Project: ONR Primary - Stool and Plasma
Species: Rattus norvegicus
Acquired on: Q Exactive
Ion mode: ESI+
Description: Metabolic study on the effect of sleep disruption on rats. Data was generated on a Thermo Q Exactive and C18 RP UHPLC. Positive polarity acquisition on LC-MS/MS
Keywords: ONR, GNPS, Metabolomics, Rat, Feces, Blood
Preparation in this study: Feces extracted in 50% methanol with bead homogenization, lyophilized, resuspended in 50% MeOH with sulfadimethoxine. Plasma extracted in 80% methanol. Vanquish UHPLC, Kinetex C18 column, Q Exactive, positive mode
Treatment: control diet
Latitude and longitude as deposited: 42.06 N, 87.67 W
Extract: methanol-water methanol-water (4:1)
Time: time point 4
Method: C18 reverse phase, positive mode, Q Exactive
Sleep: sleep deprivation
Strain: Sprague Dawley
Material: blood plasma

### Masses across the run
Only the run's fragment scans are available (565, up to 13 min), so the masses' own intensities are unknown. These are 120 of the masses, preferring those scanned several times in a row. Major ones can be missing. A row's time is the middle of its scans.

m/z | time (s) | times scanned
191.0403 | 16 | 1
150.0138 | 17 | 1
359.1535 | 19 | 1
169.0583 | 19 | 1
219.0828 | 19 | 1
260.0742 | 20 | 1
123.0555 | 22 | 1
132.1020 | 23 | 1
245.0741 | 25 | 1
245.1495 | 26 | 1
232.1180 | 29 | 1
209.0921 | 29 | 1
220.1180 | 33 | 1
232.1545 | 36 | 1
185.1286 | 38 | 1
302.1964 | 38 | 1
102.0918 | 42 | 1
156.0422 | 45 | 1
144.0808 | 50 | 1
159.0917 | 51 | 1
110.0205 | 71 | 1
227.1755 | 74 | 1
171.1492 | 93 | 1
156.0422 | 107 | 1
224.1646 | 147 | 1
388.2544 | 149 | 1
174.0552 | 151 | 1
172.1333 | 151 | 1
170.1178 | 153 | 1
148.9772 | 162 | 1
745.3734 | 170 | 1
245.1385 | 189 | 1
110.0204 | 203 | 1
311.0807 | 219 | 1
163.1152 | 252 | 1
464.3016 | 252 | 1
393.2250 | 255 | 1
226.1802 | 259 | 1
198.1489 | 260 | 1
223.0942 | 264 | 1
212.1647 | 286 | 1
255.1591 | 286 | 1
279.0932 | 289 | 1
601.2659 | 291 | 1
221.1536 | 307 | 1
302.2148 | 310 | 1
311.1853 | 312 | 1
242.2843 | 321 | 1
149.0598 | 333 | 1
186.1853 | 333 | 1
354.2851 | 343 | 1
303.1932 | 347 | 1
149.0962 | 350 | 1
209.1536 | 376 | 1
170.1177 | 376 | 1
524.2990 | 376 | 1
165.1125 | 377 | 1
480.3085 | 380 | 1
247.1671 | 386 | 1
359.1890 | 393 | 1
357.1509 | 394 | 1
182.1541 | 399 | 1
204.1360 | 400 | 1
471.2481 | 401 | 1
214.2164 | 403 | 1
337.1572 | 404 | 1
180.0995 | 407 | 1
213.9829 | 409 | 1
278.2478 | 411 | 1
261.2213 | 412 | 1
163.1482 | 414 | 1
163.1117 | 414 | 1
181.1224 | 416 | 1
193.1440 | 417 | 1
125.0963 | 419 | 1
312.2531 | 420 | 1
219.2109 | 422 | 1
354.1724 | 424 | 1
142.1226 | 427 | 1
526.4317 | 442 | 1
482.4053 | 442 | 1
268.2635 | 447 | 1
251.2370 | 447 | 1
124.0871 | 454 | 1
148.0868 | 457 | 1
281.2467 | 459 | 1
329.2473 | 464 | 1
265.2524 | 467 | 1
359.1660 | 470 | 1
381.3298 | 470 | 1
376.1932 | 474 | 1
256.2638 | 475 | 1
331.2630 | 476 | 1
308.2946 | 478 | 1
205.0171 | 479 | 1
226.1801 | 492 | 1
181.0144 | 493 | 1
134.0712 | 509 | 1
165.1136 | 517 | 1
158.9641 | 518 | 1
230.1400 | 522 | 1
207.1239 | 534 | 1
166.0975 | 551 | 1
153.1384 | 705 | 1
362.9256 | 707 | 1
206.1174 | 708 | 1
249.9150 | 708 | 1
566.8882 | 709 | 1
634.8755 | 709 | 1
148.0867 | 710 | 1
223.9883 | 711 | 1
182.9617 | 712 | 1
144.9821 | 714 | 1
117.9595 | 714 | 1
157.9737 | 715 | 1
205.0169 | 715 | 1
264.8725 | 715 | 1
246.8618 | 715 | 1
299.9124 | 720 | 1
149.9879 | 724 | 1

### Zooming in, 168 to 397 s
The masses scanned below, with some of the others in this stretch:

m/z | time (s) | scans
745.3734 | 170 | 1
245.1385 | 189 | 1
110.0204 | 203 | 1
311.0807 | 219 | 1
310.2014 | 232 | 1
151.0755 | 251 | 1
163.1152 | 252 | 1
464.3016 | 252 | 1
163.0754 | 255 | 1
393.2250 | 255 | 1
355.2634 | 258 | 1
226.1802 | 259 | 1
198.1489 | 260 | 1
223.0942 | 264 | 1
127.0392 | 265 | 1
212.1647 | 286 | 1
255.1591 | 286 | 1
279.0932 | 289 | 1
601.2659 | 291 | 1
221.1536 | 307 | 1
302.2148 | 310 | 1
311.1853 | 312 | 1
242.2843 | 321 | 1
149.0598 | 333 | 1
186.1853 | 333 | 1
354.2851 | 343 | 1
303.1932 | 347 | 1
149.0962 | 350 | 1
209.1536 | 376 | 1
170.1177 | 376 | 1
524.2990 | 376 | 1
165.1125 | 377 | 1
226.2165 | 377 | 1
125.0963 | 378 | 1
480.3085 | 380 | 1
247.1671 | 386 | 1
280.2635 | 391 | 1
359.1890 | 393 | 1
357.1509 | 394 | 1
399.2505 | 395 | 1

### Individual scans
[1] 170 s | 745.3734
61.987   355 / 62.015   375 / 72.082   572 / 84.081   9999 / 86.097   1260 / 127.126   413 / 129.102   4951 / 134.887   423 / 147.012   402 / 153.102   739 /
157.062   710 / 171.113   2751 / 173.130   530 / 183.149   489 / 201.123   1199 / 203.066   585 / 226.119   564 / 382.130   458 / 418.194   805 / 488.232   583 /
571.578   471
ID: Fragments with one fitting formula: 171.113 C8H15N2O2+, 157.062 C6H9N2O3+, 129.102 C6H13N2O+, 86.097 C5H12N+, 84.081 C5H10N+.

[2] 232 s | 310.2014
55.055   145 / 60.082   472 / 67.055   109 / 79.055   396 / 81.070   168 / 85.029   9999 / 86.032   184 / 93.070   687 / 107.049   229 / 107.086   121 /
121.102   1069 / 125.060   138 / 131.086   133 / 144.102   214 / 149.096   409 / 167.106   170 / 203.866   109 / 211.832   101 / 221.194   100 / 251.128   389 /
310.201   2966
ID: [M+H]+ of CAR 10:3, C17H27NO4 (rule-based lipid annotation).
Annotated peaks:
- 60.082 C3H10N+
- 85.029 C4H5O2+
- 93.070 C7H9+
- 121.102 C9H13+
- 149.096 C10H13O+
- 310.201 precursor

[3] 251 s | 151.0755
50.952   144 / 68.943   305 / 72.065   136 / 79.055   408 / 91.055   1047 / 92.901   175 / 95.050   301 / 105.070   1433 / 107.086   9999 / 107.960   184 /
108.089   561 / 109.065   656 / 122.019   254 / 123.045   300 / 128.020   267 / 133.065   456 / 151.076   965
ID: C9H11O2+; most likely C9H10O2 as [M+H]+. No structure assigned. Estimated probability 0.97.
Candidates for C9H10O2 [M+H]+, with the chance of each:
- 3,4-Dimethylbenzoic acid, Cc1ccc(C(=O)O)cc1C, p=23%
- Hydrocinnamic acid, O=C(O)CCc1ccccc1, p=9%
- 3,5-dimethylbenzoic acid, Cc1cc(C)cc(C(=O)O)c1, p=8%
- 2,3-dimethylbenzoic acid, Cc1cccc(C(=O)O)c1C, p=7%
- 2,4-dimethylbenzoic acid, Cc1ccc(C(=O)O)c(C)c1, p=5%
- other, p=48%
Annotated peaks:
- 79.055 C6H7+ loss of C3H4O2
- 91.055 C7H7+ loss of C2H4O2
- 105.070 C8H9+ loss of CH2O2
- 107.086 C8H11+ loss of CO2
- 109.065 C7H9O+ loss of C2H2O
- 133.065 C9H9O+ loss of H2O
- 151.076 precursor

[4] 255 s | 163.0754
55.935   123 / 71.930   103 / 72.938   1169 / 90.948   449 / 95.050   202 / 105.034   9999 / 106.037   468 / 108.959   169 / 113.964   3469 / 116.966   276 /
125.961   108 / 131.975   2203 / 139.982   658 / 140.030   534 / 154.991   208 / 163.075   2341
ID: Ion formula C10H11O2+; adduct and structure open. Estimated probability 0.92.
Annotated peaks:
- 105.034 C7H5O+ loss of C3H6O
- 163.075 precursor

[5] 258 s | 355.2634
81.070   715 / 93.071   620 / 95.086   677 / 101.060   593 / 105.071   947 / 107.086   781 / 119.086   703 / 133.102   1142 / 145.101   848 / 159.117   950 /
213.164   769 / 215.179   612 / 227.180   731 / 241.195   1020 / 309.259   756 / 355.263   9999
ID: Ion formula C24H35O2+; adduct and structure open. Estimated probability 1.00.
Annotated peaks:
- 81.070 C6H9+
- 93.071 C7H9+
- 95.086 C7H11+
- 101.060 C5H9O2+
- 105.071 C8H9+
- 107.086 C8H11+
- 119.086 C9H11+
- 133.102 C10H13+
- 145.101 C11H13+
- 159.117 C12H15+
- 213.164 C16H21+
- 215.179 C16H23+
- 227.180 C17H23+
- 241.195 C18H25+
- 309.259 C23H33+ loss of CH2O2
- 355.263 precursor

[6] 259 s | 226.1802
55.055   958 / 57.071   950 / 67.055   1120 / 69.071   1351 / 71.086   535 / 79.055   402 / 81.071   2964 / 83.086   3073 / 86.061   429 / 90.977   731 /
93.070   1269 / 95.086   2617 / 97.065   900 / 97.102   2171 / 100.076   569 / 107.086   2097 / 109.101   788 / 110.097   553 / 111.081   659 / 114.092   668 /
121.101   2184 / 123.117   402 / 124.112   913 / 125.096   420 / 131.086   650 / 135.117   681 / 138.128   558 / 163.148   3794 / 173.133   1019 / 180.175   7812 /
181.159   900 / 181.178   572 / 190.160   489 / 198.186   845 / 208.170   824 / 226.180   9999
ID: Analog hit: FA 13:1;O2 | [M+H-H2O]+ | delta -0.9840 | +HN -O. 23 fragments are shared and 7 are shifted. That gives C13H24NO2+. Probably O replaced by NH (such as acid to amide); the site is not known. The scaffold is a hypothesis.
Annotated peaks:
- 55.055 C4H7+
- 57.071 C4H9+
- 67.055 C5H7+
- 69.071 C5H9+
- 71.086 C5H11+
- 79.055 C6H7+
- 81.071 C6H9+
- 83.086 C6H11+
- 93.070 C7H9+
- 95.086 C7H11+
- 97.065 C6H9O+
- 97.102 C7H13+
- 100.076 C5H10NO+
- 107.086 C8H11+
- 109.101 C8H13+
- 110.097 C7H12N+
- 111.081 C7H11O+
- 114.092 C6H12NO+
- 121.101 C9H13+
- 123.117 C9H15+
- 124.112 C8H14N+
- 125.096 C8H13O+
- 135.117 C10H15+ loss of C3H9NO2
- 138.128 C9H16N+ loss of C4H8O2
- 163.148 C12H19+ loss of CH5NO2
- 180.175 C12H22N+ loss of CH2O2
- 181.159 C12H21O+ loss of CH3NO
- 226.180 precursor

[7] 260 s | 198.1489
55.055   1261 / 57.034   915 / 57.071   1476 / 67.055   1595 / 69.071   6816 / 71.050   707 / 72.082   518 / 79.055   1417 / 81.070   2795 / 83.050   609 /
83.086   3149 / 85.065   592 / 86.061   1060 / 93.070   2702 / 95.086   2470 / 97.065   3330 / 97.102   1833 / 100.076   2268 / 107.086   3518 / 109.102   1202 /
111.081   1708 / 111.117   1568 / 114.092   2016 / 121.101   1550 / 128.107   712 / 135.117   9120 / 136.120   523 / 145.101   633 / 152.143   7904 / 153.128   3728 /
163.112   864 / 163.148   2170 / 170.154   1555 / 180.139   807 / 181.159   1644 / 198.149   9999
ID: Ion formula C11H20NO2+; adduct and structure open. Estimated probability 1.00.
Annotated peaks:
- 55.055 C4H7+
- 57.034 C3H5O+
- 57.071 C4H9+
- 67.055 C5H7+
- 69.071 C5H9+
- 71.050 C4H7O+
- 72.082 C4H10N+
- 79.055 C6H7+
- 81.070 C6H9+
- 83.050 C5H7O+
- 83.086 C6H11+
- 85.065 C5H9O+
- 86.061 C4H8NO+
- 93.070 C7H9+
- 95.086 C7H11+
- 97.065 C6H9O+
- 97.102 C7H13+
- 100.076 C5H10NO+ loss of C6H10O
- 107.086 C8H11+ loss of C3H9NO2
- 109.102 C8H13+ loss of C3H7NO2
- 111.081 C7H11O+ loss of C4H9NO
- 111.117 C8H15+ loss of C3H5NO2
- 114.092 C6H12NO+ loss of C5H8O
- 121.101 C9H13+ loss of C2H7NO2
- 128.107 C7H14NO+ loss of C4H6O
- 135.117 C10H15+ loss of CH5NO2
- 145.101 C11H13+ loss of 2 H2O + NH3
- 152.143 C10H18N+ loss of CH2O2
- 153.128 C10H17O+ loss of CH3NO
- 163.112 C11H15O+ loss of H2O + NH3
- 170.154 C10H20NO+ loss of CO
- 180.139 C11H18NO+ loss of H2O
- 198.149 precursor

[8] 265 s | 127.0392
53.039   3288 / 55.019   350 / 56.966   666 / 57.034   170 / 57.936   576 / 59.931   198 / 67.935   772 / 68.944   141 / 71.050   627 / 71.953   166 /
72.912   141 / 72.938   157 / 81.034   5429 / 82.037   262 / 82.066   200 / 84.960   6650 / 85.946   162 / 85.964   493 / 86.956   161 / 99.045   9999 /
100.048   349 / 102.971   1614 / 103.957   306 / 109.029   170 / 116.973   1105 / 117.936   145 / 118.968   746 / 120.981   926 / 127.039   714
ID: Ion formula C6H7O3+; adduct and structure open. Estimated probability 1.00.
Annotated peaks:
- 53.039 C4H5+ loss of C2H2O3
- 71.050 C4H7O+ loss of C2O2
- 81.034 C5H5O+ loss of CH2O2
- 99.045 C5H7O2+ loss of CO
- 127.039 precursor

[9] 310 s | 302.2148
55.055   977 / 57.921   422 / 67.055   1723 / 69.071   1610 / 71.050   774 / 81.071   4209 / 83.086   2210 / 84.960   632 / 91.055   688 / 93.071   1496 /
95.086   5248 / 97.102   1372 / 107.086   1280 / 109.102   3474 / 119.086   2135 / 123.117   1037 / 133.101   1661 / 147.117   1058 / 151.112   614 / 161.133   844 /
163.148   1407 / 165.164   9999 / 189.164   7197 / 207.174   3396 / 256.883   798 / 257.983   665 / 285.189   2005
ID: Best ion formula, uncertain: C16H32NO2S+. Estimated probability 0.81.
Annotated peaks:
- 55.055 C4H7+
- 67.055 C5H7+
- 69.071 C5H9+
- 71.050 C4H7O+
- 81.071 C6H9+
- 83.086 C6H11+
- 91.055 C7H7+
- 93.071 C7H9+
- 95.086 C7H11+
- 97.102 C7H13+
- 107.086 C8H11+
- 109.102 C8H13+
- 119.086 C9H11+
- 123.117 C9H15+
- 133.101 C10H13+
- 147.117 C11H15+
- 151.112 C10H15O+
- 161.133 C12H17+
- 163.148 C12H19+
- 165.164 C12H21+
- 189.164 C14H21+
- 207.174 C14H23O+
- 285.189 C16H29O2S+ loss of NH3

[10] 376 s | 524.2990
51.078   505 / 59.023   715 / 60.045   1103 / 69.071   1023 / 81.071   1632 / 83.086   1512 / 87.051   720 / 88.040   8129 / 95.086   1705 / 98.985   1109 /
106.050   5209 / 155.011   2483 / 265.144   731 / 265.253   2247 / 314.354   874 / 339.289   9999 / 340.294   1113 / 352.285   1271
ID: Tentative: LPS 18:1 (C24H46NO9P, [M+H]+).
Annotated peaks:
- 81.071 C6H9+
- 88.040 C3H6NO2+
- 98.985 H4O4P+
- 106.050 C3H8NO3+
- 155.011 C3H8O5P+
- 265.253 C18H33O+
- 339.289 C21H39O3+
- 352.285 C21H38NO3+

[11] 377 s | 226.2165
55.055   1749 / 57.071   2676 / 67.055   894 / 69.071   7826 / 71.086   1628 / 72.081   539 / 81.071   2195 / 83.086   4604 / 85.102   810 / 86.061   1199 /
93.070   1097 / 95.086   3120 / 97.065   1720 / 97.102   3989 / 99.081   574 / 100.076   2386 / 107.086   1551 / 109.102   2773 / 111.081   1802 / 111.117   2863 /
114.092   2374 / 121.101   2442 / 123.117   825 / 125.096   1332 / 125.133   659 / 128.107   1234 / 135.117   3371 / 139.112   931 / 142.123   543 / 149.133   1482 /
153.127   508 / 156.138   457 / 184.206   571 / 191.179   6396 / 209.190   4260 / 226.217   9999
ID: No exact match. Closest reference: FA 18:1 amide ([M+H]+ 282.2791), shifted by -56.0626 (-C4H8). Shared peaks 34, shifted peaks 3. Ion C14H28NO+, neutral C14H27NO. Reads as C4H8 fewer (shorter chain).
Annotated peaks:
- 55.055 C4H7+
- 57.071 C4H9+
- 67.055 C5H7+
- 69.071 C5H9+
- 71.086 C5H11+
- 72.081 C4H10N+
- 81.071 C6H9+
- 83.086 C6H11+
- 85.102 C6H13+
- 86.061 C4H8NO+
- 93.070 C7H9+
- 95.086 C7H11+
- 97.065 C6H9O+
- 97.102 C7H13+
- 100.076 C5H10NO+
- 107.086 C8H11+
- 109.102 C8H13+
- 111.081 C7H11O+
- 111.117 C8H15+
- 114.092 C6H12NO+
- 121.101 C9H13+
- 123.117 C9H15+
- 125.096 C8H13O+
- 125.133 C9H17+
- 128.107 C7H14NO+ loss of C7H14
- 139.112 C9H15O+ loss of C5H13N
- 142.123 C8H16NO+ loss of C6H12
- 149.133 C11H17+
- 153.127 C10H17O+ loss of C4H11N
- 156.138 C9H18NO+ loss of C5H10
- 184.206 C12H26N+ loss of C2H2O
- 191.179 C14H23+ loss of H2O + NH3
- 209.190 C14H25O+ loss of NH3
- 226.217 precursor

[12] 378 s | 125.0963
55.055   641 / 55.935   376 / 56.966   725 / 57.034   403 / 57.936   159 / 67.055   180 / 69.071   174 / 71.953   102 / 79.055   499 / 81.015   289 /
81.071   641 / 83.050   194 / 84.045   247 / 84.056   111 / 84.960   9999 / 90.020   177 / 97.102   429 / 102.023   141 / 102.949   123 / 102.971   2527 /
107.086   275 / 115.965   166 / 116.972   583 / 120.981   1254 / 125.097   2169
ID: C8H13O+; most likely C8H12O as [M+H]+. No structure assigned. Some main peaks are unassigned, so the spectrum may be mixed.

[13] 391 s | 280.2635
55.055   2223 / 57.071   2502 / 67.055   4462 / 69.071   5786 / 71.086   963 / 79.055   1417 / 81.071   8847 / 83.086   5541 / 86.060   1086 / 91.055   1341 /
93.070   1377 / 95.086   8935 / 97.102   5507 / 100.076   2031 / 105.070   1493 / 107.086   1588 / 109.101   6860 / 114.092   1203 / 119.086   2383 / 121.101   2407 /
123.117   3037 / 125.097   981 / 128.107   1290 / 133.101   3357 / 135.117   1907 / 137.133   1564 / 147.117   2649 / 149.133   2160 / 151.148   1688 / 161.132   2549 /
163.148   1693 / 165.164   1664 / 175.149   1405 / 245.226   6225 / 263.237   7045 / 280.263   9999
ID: Ion formula C18H34NO+; adduct and structure open. Estimated probability 1.00.
Annotated peaks:
- 55.055 C4H7+
- 57.071 C4H9+
- 67.055 C5H7+
- 69.071 C5H9+
- 71.086 C5H11+
- 79.055 C6H7+
- 81.071 C6H9+
- 83.086 C6H11+
- 86.060 C4H8NO+
- 91.055 C7H7+
- 93.070 C7H9+
- 95.086 C7H11+
- 97.102 C7H13+
- 100.076 C5H10NO+
- 105.070 C8H9+
- 107.086 C8H11+
- 109.101 C8H13+
- 114.092 C6H12NO+
- 119.086 C9H11+
- 121.101 C9H13+
- 123.117 C9H15+
- 125.097 C8H13O+
- 128.107 C7H14NO+
- 133.101 C10H13+
- 135.117 C10H15+
- 137.133 C10H17+
- 147.117 C11H15+
- 149.133 C11H17+
- 151.148 C11H19+
- 163.148 C12H19+
- 165.164 C12H21+
- 245.226 C18H29+ loss of H2O + NH3
- 263.237 C18H31O+ loss of NH3
- 280.263 precursor

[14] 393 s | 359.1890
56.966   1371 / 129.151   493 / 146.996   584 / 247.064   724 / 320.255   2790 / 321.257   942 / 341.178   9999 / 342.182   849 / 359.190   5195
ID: Formula candidates: C21H28ClN2O+ 0.36. Losses from the precursor: H2O to 341.178.

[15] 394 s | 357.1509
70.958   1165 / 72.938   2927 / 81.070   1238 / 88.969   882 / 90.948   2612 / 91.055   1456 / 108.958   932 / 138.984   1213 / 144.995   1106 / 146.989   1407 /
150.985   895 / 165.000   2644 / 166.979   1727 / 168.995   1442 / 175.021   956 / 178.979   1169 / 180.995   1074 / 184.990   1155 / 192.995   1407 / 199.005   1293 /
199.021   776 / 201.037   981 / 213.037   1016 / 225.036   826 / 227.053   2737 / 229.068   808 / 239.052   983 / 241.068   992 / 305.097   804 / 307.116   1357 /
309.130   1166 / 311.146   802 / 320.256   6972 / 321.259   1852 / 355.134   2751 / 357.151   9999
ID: Reads as iron adduct ion (FeC12H33N2O4S+). Estimated probability 0.75.

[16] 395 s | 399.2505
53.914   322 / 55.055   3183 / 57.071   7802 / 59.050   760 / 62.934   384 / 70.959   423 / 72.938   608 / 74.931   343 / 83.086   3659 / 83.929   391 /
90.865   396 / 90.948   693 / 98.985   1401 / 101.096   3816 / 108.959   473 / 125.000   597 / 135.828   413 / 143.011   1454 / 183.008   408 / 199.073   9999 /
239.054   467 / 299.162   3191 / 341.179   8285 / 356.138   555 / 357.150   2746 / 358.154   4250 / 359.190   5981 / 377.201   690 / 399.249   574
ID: [M+H]+ of C18H39O7P; best candidate, uncertain: Tri(butoxyethyl)phosphate, CCCCOCCOP(=O)(OCCOCCCC)OCCOCCCC. Estimated probability 0.65. Class: Organic phosphoric acids and derivatives.
Candidates for C18H39O7P [M+H]+, with the chance of each:
- Tri(butoxyethyl)phosphate, CCCCOCCOP(=O)(OCCOCCCC)OCCOCCCC, p=65%
- tris(2-butan-2-yloxyethyl) phosphate, CCC(C)OCCOP(=O)(OCCOC(C)CC)OCCOC(C)CC, p=5%
- tris[2-(2-methylpropoxy)ethyl] phosphate, CC(C)COCCOP(=O)(OCCOCC(C)C)OCCOCC(C)C, p=5%
- other, p=25%
Annotated peaks:
- 55.055 C4H7+
- 57.071 C4H9+
- 59.050 C3H7O+
- 83.086 C6H11+
- 98.985 H4O4P+
- 101.096 C6H13O+
- 125.000 C2H6O4P+
- 143.011 C2H8O5P+
- 199.073 C6H16O5P+
- 299.162 C12H28O6P+
- 399.249 precursor

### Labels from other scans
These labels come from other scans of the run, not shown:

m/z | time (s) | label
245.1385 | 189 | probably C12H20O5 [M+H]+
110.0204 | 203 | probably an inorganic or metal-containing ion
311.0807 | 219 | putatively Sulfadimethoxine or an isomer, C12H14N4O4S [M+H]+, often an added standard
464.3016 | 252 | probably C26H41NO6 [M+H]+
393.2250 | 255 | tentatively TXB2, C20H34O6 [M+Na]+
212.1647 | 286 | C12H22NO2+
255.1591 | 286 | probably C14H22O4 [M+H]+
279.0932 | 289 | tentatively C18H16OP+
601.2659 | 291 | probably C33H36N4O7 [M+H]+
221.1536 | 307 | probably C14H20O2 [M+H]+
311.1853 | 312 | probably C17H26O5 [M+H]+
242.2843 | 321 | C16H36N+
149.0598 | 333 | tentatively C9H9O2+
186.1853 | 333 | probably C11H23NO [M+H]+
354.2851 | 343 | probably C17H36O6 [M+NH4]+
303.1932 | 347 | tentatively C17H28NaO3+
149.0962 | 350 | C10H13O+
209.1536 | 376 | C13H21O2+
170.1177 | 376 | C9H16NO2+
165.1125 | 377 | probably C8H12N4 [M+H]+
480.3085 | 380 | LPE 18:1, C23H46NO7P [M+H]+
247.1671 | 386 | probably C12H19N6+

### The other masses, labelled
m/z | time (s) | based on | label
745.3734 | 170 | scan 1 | unknown
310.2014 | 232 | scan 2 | CAR 10:3, C17H27NO4 [M+H]+
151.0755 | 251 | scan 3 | probably C9H10O2 [M+H]+
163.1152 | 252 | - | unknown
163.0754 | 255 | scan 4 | C10H11O2+
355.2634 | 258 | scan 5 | C24H35O2+
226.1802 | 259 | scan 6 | C13H24NO2+
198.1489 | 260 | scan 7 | C11H20NO2+
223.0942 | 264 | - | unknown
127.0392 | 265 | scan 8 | C6H7O3+
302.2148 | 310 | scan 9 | tentatively C16H32NO2S+
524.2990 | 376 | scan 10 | tentatively LPS 18:1 or an isomer, C24H46NO9P [M+H]+
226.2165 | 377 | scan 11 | probably C14H27NO [M+H]+
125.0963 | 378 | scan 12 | probably C8H12O [M+H]+ (the spectrum may be mixed)
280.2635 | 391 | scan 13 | C18H34NO+
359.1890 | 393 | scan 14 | unknown
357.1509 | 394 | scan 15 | probably an iron adduct ion
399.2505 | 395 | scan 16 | tentatively Tri(butoxyethyl)phosphate, C18H39O7P [M+H]+, usually a lab contaminant